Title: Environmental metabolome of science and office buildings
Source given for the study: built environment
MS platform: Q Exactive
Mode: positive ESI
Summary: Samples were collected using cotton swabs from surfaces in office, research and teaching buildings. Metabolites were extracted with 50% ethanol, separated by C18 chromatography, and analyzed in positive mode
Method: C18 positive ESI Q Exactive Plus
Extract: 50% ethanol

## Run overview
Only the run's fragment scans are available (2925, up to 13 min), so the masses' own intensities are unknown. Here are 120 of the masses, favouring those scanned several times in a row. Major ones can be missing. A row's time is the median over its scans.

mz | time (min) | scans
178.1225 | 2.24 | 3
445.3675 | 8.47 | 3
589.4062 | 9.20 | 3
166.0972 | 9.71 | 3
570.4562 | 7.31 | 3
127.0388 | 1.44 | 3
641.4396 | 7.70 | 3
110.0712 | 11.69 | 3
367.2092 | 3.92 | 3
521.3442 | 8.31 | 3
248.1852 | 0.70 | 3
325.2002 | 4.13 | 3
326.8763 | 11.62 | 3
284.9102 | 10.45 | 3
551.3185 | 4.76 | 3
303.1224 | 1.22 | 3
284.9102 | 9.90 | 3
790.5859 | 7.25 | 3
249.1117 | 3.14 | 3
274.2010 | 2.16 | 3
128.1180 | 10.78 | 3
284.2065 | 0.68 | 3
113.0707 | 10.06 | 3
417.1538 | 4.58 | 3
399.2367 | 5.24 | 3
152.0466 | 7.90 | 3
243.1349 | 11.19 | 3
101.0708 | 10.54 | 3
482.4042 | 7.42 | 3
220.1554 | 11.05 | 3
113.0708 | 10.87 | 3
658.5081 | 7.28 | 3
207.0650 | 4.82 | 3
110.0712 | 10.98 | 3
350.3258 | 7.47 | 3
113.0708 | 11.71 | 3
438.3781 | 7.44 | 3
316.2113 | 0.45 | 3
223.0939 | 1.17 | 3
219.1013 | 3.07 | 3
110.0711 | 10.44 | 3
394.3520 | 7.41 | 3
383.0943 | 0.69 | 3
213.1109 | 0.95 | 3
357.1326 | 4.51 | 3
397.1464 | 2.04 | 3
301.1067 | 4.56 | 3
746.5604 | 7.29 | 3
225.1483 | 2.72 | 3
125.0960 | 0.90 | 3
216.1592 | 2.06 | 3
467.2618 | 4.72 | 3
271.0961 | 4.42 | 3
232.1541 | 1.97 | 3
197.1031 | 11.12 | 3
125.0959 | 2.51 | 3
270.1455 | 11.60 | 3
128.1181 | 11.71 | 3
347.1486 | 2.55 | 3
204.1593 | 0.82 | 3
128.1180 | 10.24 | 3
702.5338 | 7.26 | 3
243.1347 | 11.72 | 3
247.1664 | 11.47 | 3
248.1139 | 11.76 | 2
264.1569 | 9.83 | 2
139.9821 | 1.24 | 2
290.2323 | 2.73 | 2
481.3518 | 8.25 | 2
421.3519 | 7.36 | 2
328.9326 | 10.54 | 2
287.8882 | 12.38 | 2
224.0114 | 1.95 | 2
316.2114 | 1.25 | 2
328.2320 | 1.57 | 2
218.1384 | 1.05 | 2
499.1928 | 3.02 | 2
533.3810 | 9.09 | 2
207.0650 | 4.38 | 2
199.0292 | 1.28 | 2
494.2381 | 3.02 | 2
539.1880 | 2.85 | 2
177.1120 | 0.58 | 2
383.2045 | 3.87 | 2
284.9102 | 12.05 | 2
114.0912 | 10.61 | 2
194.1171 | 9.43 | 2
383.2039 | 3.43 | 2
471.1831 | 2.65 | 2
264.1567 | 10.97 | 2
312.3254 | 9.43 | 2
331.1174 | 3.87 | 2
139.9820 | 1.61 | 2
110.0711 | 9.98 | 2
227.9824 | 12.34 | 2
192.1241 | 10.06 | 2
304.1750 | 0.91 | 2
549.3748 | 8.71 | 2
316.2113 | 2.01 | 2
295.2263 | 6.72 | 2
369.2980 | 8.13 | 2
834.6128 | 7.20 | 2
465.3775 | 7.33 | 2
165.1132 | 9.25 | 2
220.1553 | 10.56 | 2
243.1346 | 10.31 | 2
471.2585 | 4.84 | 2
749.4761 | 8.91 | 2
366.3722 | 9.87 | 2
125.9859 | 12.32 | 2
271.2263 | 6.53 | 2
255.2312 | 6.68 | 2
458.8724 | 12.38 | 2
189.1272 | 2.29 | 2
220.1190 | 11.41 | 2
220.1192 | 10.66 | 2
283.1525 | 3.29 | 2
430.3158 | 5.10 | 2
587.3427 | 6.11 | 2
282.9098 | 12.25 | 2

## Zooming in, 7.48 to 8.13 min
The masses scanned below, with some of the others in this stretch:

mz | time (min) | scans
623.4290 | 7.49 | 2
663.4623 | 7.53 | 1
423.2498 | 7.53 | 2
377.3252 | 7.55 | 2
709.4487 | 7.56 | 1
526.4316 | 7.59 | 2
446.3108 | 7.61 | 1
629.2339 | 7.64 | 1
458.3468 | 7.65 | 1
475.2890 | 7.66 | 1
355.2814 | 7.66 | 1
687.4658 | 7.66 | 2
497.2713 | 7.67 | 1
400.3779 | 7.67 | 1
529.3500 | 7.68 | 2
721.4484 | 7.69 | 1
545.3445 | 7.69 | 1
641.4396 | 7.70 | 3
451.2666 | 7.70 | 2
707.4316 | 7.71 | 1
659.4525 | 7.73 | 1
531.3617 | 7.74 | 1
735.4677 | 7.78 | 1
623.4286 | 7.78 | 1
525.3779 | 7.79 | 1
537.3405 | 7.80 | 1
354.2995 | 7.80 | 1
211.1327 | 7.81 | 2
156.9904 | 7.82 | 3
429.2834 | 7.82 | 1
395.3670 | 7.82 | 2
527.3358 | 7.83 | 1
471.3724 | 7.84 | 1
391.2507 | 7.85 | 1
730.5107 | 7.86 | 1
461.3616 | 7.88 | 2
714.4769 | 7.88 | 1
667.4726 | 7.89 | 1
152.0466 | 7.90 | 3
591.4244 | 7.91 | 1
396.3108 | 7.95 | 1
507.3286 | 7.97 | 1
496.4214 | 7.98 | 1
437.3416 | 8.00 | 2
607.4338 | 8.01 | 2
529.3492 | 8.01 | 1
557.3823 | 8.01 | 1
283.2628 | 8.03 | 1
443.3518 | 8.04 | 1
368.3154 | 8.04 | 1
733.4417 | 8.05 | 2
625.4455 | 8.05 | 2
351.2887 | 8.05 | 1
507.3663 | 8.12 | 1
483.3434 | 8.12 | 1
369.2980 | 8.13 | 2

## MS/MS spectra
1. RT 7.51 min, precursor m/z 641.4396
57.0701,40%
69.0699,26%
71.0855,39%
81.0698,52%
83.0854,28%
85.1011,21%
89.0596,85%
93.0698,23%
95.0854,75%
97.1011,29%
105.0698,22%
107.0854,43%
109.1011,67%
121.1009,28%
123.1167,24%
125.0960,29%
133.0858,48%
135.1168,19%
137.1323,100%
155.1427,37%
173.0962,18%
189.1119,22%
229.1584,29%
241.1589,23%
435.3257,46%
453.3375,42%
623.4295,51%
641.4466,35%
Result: Best ion formula, uncertain: C39H61O7+. Another ion of the same compound would help confirm this.
Peak formulas, by exact mass: 57.0701: C4H9+; 69.0699: C5H9+; 71.0855: C5H11+; 81.0698: C6H9+; 83.0854: C6H11+; 85.1011: C6H13+; 93.0698: C7H9+; 95.0854: C7H11+; 97.1011: C7H13+; 105.0698: C8H9+; 107.0854: C8H11+; 109.1011: C8H13+; 123.1167: C9H15+; 135.1168: C10H15+; 137.1323: C10H17+; 155.1427: C10H19O+; 173.0962: C12H13O+; 189.1119: C9H17O4+; 229.1584: C16H21O+; 241.1589: C17H21O+; 435.3257: C30H43O2+; 623.4295: C39H59O6+; 641.4466: C39H61O7+ precursor

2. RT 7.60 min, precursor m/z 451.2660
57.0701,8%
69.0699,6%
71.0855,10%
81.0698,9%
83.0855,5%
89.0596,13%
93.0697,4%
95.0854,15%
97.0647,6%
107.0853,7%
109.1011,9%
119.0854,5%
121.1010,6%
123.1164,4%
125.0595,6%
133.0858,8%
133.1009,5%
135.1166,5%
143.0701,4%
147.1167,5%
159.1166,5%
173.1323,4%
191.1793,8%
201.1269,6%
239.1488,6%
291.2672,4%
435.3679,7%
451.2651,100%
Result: Likely formula C23H40O7 ([M+Na]+, ion C23H40NaO7+). Another ion of the same compound would help confirm this.
Peak formulas, by exact mass: 57.0701: C4H9+; 69.0699: C5H9+; 71.0855: C5H11+; 81.0698: C6H9+; 83.0855: C6H11+; 89.0596: C4H9O2+; 93.0697: C7H9+; 95.0854: C7H11+; 97.0647: C6H9O+; 107.0853: C8H11+; 109.1011: C8H13+; 119.0854: C9H11+; 123.1164: C9H15+; 125.0595: C7H9O2+; 133.0858: C6H13O3+; 133.1009: C10H13+; 135.1166: C10H15+; 143.0701: C7H11O3+; 147.1167: C11H15+; 159.1166: C12H15+; 173.1323: C13H17+; 191.1793: C14H23+; 201.1269: C14H17O+; 239.1488: C10H23O6+; 291.2672: C20H35O+; 451.2651: C23H40NaO7+ precursor

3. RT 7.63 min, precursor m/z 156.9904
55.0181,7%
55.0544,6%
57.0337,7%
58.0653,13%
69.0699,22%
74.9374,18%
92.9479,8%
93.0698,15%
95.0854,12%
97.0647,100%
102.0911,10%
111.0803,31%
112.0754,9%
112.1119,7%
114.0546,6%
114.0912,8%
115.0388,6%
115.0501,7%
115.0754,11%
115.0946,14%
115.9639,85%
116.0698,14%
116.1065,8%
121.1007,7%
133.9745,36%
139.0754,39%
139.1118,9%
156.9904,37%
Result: Reads as inorganic or metal-containing ion. A better scan would help confirm this.

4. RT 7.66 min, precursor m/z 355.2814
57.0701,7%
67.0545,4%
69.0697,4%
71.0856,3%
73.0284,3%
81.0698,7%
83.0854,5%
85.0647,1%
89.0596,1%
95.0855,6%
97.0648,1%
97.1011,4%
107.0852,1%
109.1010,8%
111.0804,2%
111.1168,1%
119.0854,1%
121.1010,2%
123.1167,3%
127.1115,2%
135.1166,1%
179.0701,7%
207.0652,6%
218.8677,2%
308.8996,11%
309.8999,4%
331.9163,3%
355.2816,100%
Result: Best ion formula, uncertain: C19H40NaO4+.
Peak formulas, by exact mass: 57.0701: C4H9+; 67.0545: C5H7+; 69.0697: C5H9+; 71.0856: C5H11+; 73.0284: C3H5O2+; 81.0698: C6H9+; 83.0854: C6H11+; 85.0647: C5H9O+; 95.0855: C7H11+; 97.0648: C6H9O+; 97.1011: C7H13+; 107.0852: C8H11+; 109.1010: C8H13+; 111.0804: C7H11O+; 111.1168: C8H15+; 119.0854: C9H11+; 123.1167: C9H15+; 127.1115: C8H15O+; 135.1166: C10H15+; 355.2816: C19H40NaO4+ precursor

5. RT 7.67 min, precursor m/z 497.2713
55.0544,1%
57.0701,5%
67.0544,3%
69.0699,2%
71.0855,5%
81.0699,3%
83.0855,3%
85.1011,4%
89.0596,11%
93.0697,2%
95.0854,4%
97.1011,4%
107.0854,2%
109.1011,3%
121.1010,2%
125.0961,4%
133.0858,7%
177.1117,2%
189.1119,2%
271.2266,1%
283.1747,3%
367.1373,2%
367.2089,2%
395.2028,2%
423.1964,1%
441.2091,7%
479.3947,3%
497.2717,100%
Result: Likely formula C24H42O9 ([M+Na]+, ion C24H42NaO9+). A better scan would help confirm this.
Peak formulas, by exact mass: 55.0544: C4H7+; 57.0701: C4H9+; 67.0544: C5H7+; 69.0699: C5H9+; 71.0855: C5H11+; 81.0699: C6H9+; 83.0855: C6H11+; 85.1011: C6H13+; 89.0596: C4H9O2+; 93.0697: C7H9+; 95.0854: C7H11+; 97.1011: C7H13+; 107.0854: C8H11+; 109.1011: C8H13+; 133.0858: C6H13O3+; 177.1117: C8H17O4+; 189.1119: C9H17O4+; 271.2266: C16H31O3+; 283.1747: C12H27O7+; 367.2089: C18H32NaO6+; 395.2028: C19H32NaO7+; 441.2091: C20H34NaO9+; 497.2717: C24H42NaO9+ precursor

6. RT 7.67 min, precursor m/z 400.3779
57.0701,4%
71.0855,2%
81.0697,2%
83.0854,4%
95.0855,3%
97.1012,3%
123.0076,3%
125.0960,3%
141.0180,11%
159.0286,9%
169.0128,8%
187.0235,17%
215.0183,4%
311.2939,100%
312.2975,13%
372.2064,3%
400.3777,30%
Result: Likely formula C24H50NO3 ([M]+, ion C24H50NO3+).
Candidates for C24H50NO3 [M]+, with the chance of each: 2-hydroxyethyl-dimethyl-(2-octadecanoyloxyethyl)azanium, CCCCCCCCCCCCCCCCCC(=O)OCC[N+](C)(C)CCO: 0.44; none of these: 0.56
Peak formulas, by exact mass: 311.2939: C20H39O2+; 400.3777: C24H50NO3+ precursor

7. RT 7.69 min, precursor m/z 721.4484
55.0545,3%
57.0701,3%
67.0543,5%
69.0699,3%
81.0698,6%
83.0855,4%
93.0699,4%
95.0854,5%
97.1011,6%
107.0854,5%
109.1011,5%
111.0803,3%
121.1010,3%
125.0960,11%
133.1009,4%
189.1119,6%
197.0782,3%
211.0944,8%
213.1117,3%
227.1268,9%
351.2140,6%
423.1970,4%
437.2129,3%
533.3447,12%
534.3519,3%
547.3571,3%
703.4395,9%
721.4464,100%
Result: Best ion formula, uncertain: C38H66NaO11+. Another ion of the same compound would help confirm this.
Peak formulas, by exact mass: 55.0545: C4H7+; 57.0701: C4H9+; 67.0543: C5H7+; 69.0699: C5H9+; 81.0698: C6H9+; 83.0855: C6H11+; 93.0699: C7H9+; 95.0854: C7H11+; 97.1011: C7H13+; 107.0854: C8H11+; 109.1011: C8H13+; 111.0803: C7H11O+; 133.1009: C10H13+; 189.1119: C9H17O4+; 197.0782: C8H14NaO4+; 211.0944: C9H16NaO4+; 213.1117: C11H17O4+; 227.1268: C12H19O4+; 351.2140: C18H32NaO5+; 423.1970: C20H32NaO8+; 437.2129: C21H34NaO8+; 534.3519: C29H51NaO7+•; 703.4395: C38H64NaO10+; 721.4464: C38H66NaO11+ precursor

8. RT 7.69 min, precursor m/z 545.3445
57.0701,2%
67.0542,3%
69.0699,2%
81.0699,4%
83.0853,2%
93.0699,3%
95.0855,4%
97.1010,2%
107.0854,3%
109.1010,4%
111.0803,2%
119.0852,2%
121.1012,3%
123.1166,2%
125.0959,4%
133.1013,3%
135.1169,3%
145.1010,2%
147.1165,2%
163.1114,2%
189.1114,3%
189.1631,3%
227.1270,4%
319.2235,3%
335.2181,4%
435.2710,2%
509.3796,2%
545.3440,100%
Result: Likely formula C30H50O7 ([M+Na]+, ion C30H50NaO7+).
Peak formulas, by exact mass: 57.0701: C4H9+; 67.0542: C5H7+; 69.0699: C5H9+; 81.0699: C6H9+; 83.0853: C6H11+; 93.0699: C7H9+; 95.0855: C7H11+; 97.1010: C7H13+; 107.0854: C8H11+; 109.1010: C8H13+; 111.0803: C7H11O+; 119.0852: C9H11+; 123.1166: C9H15+; 133.1013: C10H13+; 135.1169: C10H15+; 145.1010: C11H13+; 147.1165: C11H15+; 163.1114: C11H15O+; 189.1114: C9H17O4+; 189.1631: C14H21+; 227.1270: C12H19O4+; 319.2235: C18H32NaO3+; 335.2181: C18H32NaO4+; 435.2710: C23H40NaO6+; 545.3440: C30H50NaO7+ precursor

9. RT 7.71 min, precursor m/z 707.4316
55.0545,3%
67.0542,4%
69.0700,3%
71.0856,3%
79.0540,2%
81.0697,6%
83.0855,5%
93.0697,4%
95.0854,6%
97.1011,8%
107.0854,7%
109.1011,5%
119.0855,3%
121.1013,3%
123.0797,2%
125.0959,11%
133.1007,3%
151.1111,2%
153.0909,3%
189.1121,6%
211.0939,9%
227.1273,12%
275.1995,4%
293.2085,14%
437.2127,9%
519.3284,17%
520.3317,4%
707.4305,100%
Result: Best ion formula, uncertain: C37H64NaO11+.
Peak formulas, by exact mass: 55.0545: C4H7+; 67.0542: C5H7+; 69.0700: C5H9+; 71.0856: C5H11+; 79.0540: C6H7+; 81.0697: C6H9+; 83.0855: C6H11+; 93.0697: C7H9+; 95.0854: C7H11+; 97.1011: C7H13+; 107.0854: C8H11+; 109.1011: C8H13+; 119.0855: C9H11+; 123.0797: C8H11O+; 133.1007: C10H13+; 151.1111: C10H15O+; 153.0909: C9H13O2+; 189.1121: C9H17O4+; 211.0939: C9H16NaO4+; 227.1273: C12H19O4+; 275.1995: C18H27O2+; 293.2085: C16H30NaO3+; 437.2127: C21H34NaO8+; 519.3284: C28H48NaO7+; 707.4305: C37H64NaO11+ precursor

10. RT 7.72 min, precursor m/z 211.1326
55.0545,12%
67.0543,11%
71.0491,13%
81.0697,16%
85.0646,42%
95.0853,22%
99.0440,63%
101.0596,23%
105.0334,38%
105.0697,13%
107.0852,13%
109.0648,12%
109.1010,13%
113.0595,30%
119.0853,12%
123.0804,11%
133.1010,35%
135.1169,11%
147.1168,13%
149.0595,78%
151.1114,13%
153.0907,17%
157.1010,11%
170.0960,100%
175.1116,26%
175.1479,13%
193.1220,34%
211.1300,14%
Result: Likely formula C12H18O3 ([M+H]+, ion C12H19O3+).
Peak formulas, by exact mass: 55.0545: C4H7+; 67.0543: C5H7+; 71.0491: C4H7O+; 81.0697: C6H9+; 85.0646: C5H9O+; 95.0853: C7H11+; 99.0440: C5H7O2+; 101.0596: C5H9O2+; 105.0334: C7H5O+; 105.0697: C8H9+; 107.0852: C8H11+; 109.0648: C7H9O+; 109.1010: C8H13+; 113.0595: C6H9O2+; 119.0853: C9H11+; 123.0804: C8H11O+; 133.1010: C10H13+; 135.1169: C10H15+; 147.1168: C11H15+; 149.0595: C9H9O2+; 151.1114: C10H15O+; 153.0907: C9H13O2+; 157.1010: C12H13+; 175.1116: C12H15O+; 193.1220: C12H17O2+; 211.1300: C12H19O3+ precursor

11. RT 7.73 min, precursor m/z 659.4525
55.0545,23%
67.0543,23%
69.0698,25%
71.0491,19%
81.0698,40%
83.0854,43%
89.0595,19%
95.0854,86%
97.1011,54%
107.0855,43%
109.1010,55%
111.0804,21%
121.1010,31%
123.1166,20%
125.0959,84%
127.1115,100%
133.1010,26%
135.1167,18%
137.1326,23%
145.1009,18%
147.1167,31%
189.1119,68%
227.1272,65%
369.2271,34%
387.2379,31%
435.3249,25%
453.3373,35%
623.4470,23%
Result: Fragments with one fitting formula: 147.1167 C11H15+, 145.1009 C11H13+, 137.1326 C10H17+, 135.1167 C10H15+, 133.1010 C10H13+, 127.1115 C8H15O+, 123.1166 C9H15+, 111.0804 C7H11O+, 109.1010 C8H13+, 107.0855 C8H11+, 97.1011 C7H13+, 95.0854 C7H11+, 89.0595 C4H9O2+, 83.0854 C6H11+, 81.0698 C6H9+, 71.0491 C4H7O+, 69.0698 C5H9+, 67.0543 C5H7+, 55.0545 C4H7+. Commonly read as 89.0595 (polyethylene glycol unit), though other structures fit. Formula candidates: C39H63O8+ 0.27. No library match.

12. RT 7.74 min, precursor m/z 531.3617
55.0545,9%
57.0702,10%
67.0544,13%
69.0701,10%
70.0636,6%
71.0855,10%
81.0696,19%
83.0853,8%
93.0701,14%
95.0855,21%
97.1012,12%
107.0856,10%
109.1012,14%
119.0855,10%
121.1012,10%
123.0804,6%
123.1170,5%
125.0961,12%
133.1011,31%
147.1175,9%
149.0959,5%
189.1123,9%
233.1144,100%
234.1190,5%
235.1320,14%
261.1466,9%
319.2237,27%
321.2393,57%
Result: Fragments with one fitting formula: 149.0959 C10H13O+, 133.1011 C10H13+, 123.1170 C9H15+, 123.0804 C8H11O+, 119.0855 C9H11+, 109.1012 C8H13+, 107.0856 C8H11+, 97.1012 C7H13+, 95.0855 C7H11+, 93.0701 C7H9+, 83.0853 C6H11+, 81.0696 C6H9+, 71.0855 C5H11+, 69.0701 C5H9+, 67.0544 C5H7+, 57.0702 C4H9+, 55.0545 C4H7+. No confident formula. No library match.

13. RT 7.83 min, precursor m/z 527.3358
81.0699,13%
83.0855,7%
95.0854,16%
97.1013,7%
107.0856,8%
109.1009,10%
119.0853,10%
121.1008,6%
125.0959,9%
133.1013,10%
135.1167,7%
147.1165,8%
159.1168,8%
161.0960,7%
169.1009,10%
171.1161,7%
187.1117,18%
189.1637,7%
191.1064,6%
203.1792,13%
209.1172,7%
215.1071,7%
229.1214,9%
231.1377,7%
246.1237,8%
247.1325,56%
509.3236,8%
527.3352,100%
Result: Best ion formula, uncertain: C32H47O6+.
Peak formulas, by exact mass: 81.0699: C6H9+; 83.0855: C6H11+; 95.0854: C7H11+; 97.1013: C7H13+; 107.0856: C8H11+; 109.1009: C8H13+; 119.0853: C9H11+; 133.1013: C10H13+; 135.1167: C10H15+; 147.1165: C11H15+; 159.1168: C12H15+; 161.0960: C11H13O+; 169.1009: C13H13+; 171.1161: C13H15+; 187.1117: C13H15O+; 189.1637: C14H21+; 191.1064: C12H15O2+; 203.1792: C15H23+; 209.1172: C12H17O3+; 215.1071: C14H15O2+; 229.1214: C15H17O2+; 231.1377: C15H19O2+; 247.1325: C15H19O3+; 527.3352: C32H47O6+ precursor

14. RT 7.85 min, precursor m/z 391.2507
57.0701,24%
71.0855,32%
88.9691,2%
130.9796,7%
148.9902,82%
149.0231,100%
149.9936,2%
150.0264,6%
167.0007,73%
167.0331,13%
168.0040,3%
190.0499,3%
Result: Fragments with one fitting formula: 71.0855 C5H11+, 57.0701 C4H9+. Formula candidates: C20H39O5S+ 0.40. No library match.

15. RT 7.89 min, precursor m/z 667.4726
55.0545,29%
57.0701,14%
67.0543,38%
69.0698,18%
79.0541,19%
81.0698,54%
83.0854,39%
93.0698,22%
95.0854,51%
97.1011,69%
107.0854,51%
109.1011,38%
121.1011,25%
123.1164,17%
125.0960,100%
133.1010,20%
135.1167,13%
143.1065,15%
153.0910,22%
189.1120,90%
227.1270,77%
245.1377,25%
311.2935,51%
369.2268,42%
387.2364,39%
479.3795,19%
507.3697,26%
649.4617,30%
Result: Mass differences fit H2O to 649.4617. Fragments with one fitting formula: 153.0910 C9H13O2+, 143.1065 C8H15O2+, 135.1167 C10H15+, 133.1010 C10H13+, 123.1164 C9H15+, 109.1011 C8H13+, 107.0854 C8H11+, 97.1011 C7H13+, 95.0854 C7H11+, 93.0698 C7H9+, 83.0854 C6H11+, 81.0698 C6H9+, 79.0541 C6H7+, 69.0698 C5H9+, 67.0543 C5H7+, 57.0701 C4H9+, 55.0545 C4H7+. No confident formula. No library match.

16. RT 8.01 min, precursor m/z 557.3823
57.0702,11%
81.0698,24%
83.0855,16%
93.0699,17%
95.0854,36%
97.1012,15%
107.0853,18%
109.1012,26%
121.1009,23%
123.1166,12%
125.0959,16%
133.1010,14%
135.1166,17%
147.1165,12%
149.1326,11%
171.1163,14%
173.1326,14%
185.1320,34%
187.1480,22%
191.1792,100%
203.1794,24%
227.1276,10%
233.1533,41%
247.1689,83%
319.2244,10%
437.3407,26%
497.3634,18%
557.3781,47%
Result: Likely formula C34H52O6 ([M+H]+, ion C34H53O6+). Likely class: Prenol lipids.
Peak formulas, by exact mass: 57.0702: C4H9+; 81.0698: C6H9+; 83.0855: C6H11+; 93.0699: C7H9+; 95.0854: C7H11+; 97.1012: C7H13+; 107.0853: C8H11+; 109.1012: C8H13+; 123.1166: C9H15+; 133.1010: C10H13+; 135.1166: C10H15+; 147.1165: C11H15+; 149.1326: C11H17+; 171.1163: C13H15+; 173.1326: C13H17+; 185.1320: C14H17+; 187.1480: C14H19+; 191.1792: C14H23+; 203.1794: C15H23+; 227.1276: C12H19O4+; 233.1533: C15H21O2+; 247.1689: C16H23O2+; 437.3407: C30H45O2+; 497.3634: C32H49O4+; 557.3781: C34H53O6+ precursor

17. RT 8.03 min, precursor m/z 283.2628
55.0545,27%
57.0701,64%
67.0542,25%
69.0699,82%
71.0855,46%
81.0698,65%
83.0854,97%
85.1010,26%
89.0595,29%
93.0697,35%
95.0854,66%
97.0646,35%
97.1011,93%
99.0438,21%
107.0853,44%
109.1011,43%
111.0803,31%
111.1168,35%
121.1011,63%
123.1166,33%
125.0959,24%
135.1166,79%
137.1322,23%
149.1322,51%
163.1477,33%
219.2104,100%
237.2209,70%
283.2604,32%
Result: Level 3: C18H34O2 | [M+H]+ | FA 18:1 or isomer. Double-bond position and branching are not determined. Class: fatty acid.
Peak formulas, by exact mass: 55.0545: C4H7+; 57.0701: C4H9+; 67.0542: C5H7+; 69.0699: C5H9+; 71.0855: C5H11+; 81.0698: C6H9+; 83.0854: C6H11+; 85.1010: C6H13+; 93.0697: C7H9+; 95.0854: C7H11+; 97.0646: C6H9O+; 97.1011: C7H13+; 107.0853: C8H11+; 109.1011: C8H13+; 111.0803: C7H11O+; 111.1168: C8H15+; 123.1166: C9H15+; 135.1166: C10H15+; 137.1322: C10H17+; 149.1322: C11H17+; 219.2104: C16H27+; 283.2604: C18H35O2+ precursor

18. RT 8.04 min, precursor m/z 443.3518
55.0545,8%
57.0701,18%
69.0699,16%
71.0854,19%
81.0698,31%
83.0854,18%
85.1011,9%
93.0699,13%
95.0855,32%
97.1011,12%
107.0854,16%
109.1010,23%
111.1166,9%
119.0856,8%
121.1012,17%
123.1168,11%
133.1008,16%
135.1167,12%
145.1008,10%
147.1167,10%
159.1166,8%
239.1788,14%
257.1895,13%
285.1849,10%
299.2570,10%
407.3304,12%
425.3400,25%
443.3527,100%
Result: Likely formula C29H46O3 ([M+H]+, ion C29H47O3+).
Peak formulas, by exact mass: 55.0545: C4H7+; 57.0701: C4H9+; 69.0699: C5H9+; 71.0854: C5H11+; 81.0698: C6H9+; 83.0854: C6H11+; 85.1011: C6H13+; 93.0699: C7H9+; 95.0855: C7H11+; 97.1011: C7H13+; 107.0854: C8H11+; 109.1010: C8H13+; 111.1166: C8H15+; 119.0856: C9H11+; 123.1168: C9H15+; 133.1008: C10H13+; 135.1167: C10H15+; 145.1008: C11H13+; 147.1167: C11H15+; 159.1166: C12H15+; 239.1788: C18H23+; 257.1895: C18H25O+; 285.1849: C19H25O2+; 299.2570: C18H35O3+; 407.3304: C29H43O+; 425.3400: C29H45O2+; 443.3527: C29H47O3+ precursor

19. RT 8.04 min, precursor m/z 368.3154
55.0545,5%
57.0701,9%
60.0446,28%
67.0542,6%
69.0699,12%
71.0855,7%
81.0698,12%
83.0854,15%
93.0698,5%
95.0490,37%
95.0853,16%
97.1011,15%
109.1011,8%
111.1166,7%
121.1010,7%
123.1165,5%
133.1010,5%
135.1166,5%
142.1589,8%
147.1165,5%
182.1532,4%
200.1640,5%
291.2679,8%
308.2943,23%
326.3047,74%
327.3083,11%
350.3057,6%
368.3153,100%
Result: Best ion formula, uncertain: C22H42NO3+.
Peak formulas, by exact mass: 55.0545: C4H7+; 57.0701: C4H9+; 60.0446: C2H6NO+; 67.0542: C5H7+; 69.0699: C5H9+; 71.0855: C5H11+; 81.0698: C6H9+; 83.0854: C6H11+; 93.0698: C7H9+; 95.0490: C6H7O+; 95.0853: C7H11+; 97.1011: C7H13+; 109.1011: C8H13+; 111.1166: C8H15+; 123.1165: C9H15+; 133.1010: C10H13+; 135.1166: C10H15+; 142.1589: C9H20N+; 147.1165: C11H15+; 182.1532: C11H20NO+; 200.1640: C11H22NO2+; 291.2679: C20H35O+; 308.2943: C20H38NO+; 326.3047: C20H40NO2+; 350.3057: C22H40NO2+; 368.3153: C22H42NO3+ precursor

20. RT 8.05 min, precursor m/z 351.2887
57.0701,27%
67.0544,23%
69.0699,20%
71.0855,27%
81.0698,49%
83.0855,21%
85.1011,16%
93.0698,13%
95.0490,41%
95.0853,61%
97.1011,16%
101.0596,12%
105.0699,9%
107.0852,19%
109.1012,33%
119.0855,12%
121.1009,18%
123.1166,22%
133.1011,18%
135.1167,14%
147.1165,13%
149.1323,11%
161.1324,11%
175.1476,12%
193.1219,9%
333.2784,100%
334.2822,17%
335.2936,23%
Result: The ion is C22H39O3+.
Peak formulas, by exact mass: 57.0701: C4H9+; 67.0544: C5H7+; 69.0699: C5H9+; 71.0855: C5H11+; 81.0698: C6H9+; 83.0855: C6H11+; 85.1011: C6H13+; 93.0698: C7H9+; 95.0490: C6H7O+; 95.0853: C7H11+; 97.1011: C7H13+; 101.0596: C5H9O2+; 105.0699: C8H9+; 107.0852: C8H11+; 109.1012: C8H13+; 119.0855: C9H11+; 123.1166: C9H15+; 133.1011: C10H13+; 135.1167: C10H15+; 147.1165: C11H15+; 149.1323: C11H17+; 161.1324: C12H17+; 175.1476: C13H19+; 193.1219: C12H17O2+; 333.2784: C22H37O2+

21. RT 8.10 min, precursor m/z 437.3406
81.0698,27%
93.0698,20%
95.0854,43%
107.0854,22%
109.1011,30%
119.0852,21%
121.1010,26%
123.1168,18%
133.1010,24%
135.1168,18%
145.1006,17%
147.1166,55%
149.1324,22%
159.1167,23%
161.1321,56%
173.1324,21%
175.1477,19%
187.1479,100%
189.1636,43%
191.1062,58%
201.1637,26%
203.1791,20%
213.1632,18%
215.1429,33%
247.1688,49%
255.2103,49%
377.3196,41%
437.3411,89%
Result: The ion is C30H45O2+.
Peak formulas, by exact mass: 81.0698: C6H9+; 93.0698: C7H9+; 95.0854: C7H11+; 107.0854: C8H11+; 109.1011: C8H13+; 119.0852: C9H11+; 123.1168: C9H15+; 133.1010: C10H13+; 135.1168: C10H15+; 145.1006: C11H13+; 147.1166: C11H15+; 149.1324: C11H17+; 159.1167: C12H15+; 161.1321: C12H17+; 173.1324: C13H17+; 175.1477: C13H19+; 187.1479: C14H19+; 189.1636: C14H21+; 191.1062: C12H15O2+; 201.1637: C15H21+; 203.1791: C15H23+; 213.1632: C16H21+; 215.1429: C15H19O+; 247.1688: C16H23O2+; 255.2103: C19H27+; 377.3196: C28H41+; 437.3411: C30H45O2+ precursor

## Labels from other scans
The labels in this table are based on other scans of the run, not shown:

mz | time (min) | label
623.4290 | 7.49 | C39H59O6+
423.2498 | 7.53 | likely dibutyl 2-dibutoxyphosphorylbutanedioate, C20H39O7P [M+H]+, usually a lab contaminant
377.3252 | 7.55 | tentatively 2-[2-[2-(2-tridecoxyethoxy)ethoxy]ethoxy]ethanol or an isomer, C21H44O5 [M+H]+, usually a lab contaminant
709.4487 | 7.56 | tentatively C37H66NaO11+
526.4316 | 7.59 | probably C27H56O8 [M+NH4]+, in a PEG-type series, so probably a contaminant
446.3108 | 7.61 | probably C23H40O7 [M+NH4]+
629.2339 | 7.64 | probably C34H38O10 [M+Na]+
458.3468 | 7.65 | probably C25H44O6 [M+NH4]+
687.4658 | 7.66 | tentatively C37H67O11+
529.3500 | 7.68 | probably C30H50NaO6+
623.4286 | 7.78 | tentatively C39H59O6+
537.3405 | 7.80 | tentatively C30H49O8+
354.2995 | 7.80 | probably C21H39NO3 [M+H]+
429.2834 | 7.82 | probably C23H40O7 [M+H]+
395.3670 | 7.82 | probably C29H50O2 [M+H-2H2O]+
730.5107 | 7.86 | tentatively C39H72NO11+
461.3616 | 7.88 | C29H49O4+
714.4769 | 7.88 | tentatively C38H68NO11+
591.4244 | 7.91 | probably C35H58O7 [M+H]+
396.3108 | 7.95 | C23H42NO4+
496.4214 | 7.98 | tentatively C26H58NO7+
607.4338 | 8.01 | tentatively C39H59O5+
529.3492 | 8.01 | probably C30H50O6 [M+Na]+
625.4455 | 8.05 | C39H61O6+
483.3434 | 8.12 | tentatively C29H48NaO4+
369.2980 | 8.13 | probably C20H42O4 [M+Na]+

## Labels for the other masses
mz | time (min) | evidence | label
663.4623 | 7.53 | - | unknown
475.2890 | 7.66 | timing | probably [M+H]+ of the molecule that gives 497.2713 (C24H42O9)
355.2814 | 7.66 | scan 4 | tentatively C19H40NaO4+
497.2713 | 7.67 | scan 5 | probably C24H42O9 [M+Na]+
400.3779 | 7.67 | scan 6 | probably C24H50NO3 [M]+
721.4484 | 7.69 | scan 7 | tentatively C38H66NaO11+
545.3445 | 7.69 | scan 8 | probably C30H50O7 [M+Na]+
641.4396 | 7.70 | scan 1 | tentatively C39H61O7+
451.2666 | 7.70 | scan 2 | probably C23H40O7 [M+Na]+
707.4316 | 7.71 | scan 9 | tentatively C37H64NaO11+
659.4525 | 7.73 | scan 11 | unknown
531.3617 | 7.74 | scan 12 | unknown
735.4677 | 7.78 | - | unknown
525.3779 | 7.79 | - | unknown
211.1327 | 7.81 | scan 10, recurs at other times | probably C12H18O3 [M+H]+ (perhaps background, or a peak's tail)
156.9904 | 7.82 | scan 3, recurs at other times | probably an inorganic or metal-containing ion (perhaps background, or a peak's tail)
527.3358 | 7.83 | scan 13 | tentatively C32H47O6+
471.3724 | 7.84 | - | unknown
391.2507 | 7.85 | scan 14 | unknown
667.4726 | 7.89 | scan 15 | unknown
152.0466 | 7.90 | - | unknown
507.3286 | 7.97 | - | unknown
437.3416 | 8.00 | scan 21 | C30H45O2+
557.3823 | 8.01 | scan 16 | probably C34H52O6 [M+H]+
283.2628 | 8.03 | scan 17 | tentatively FA 18:1 or an isomer, C18H34O2 [M+H]+
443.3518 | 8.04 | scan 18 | probably C29H46O3 [M+H]+
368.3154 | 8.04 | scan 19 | tentatively C22H42NO3+
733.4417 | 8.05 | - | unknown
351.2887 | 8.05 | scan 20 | C22H39O3+
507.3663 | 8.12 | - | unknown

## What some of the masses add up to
- At 7.67 min, 2 masses probably come from one molecule, C24H42O9: 497.2713 [M+Na]+ and 475.2890 [M+H]+.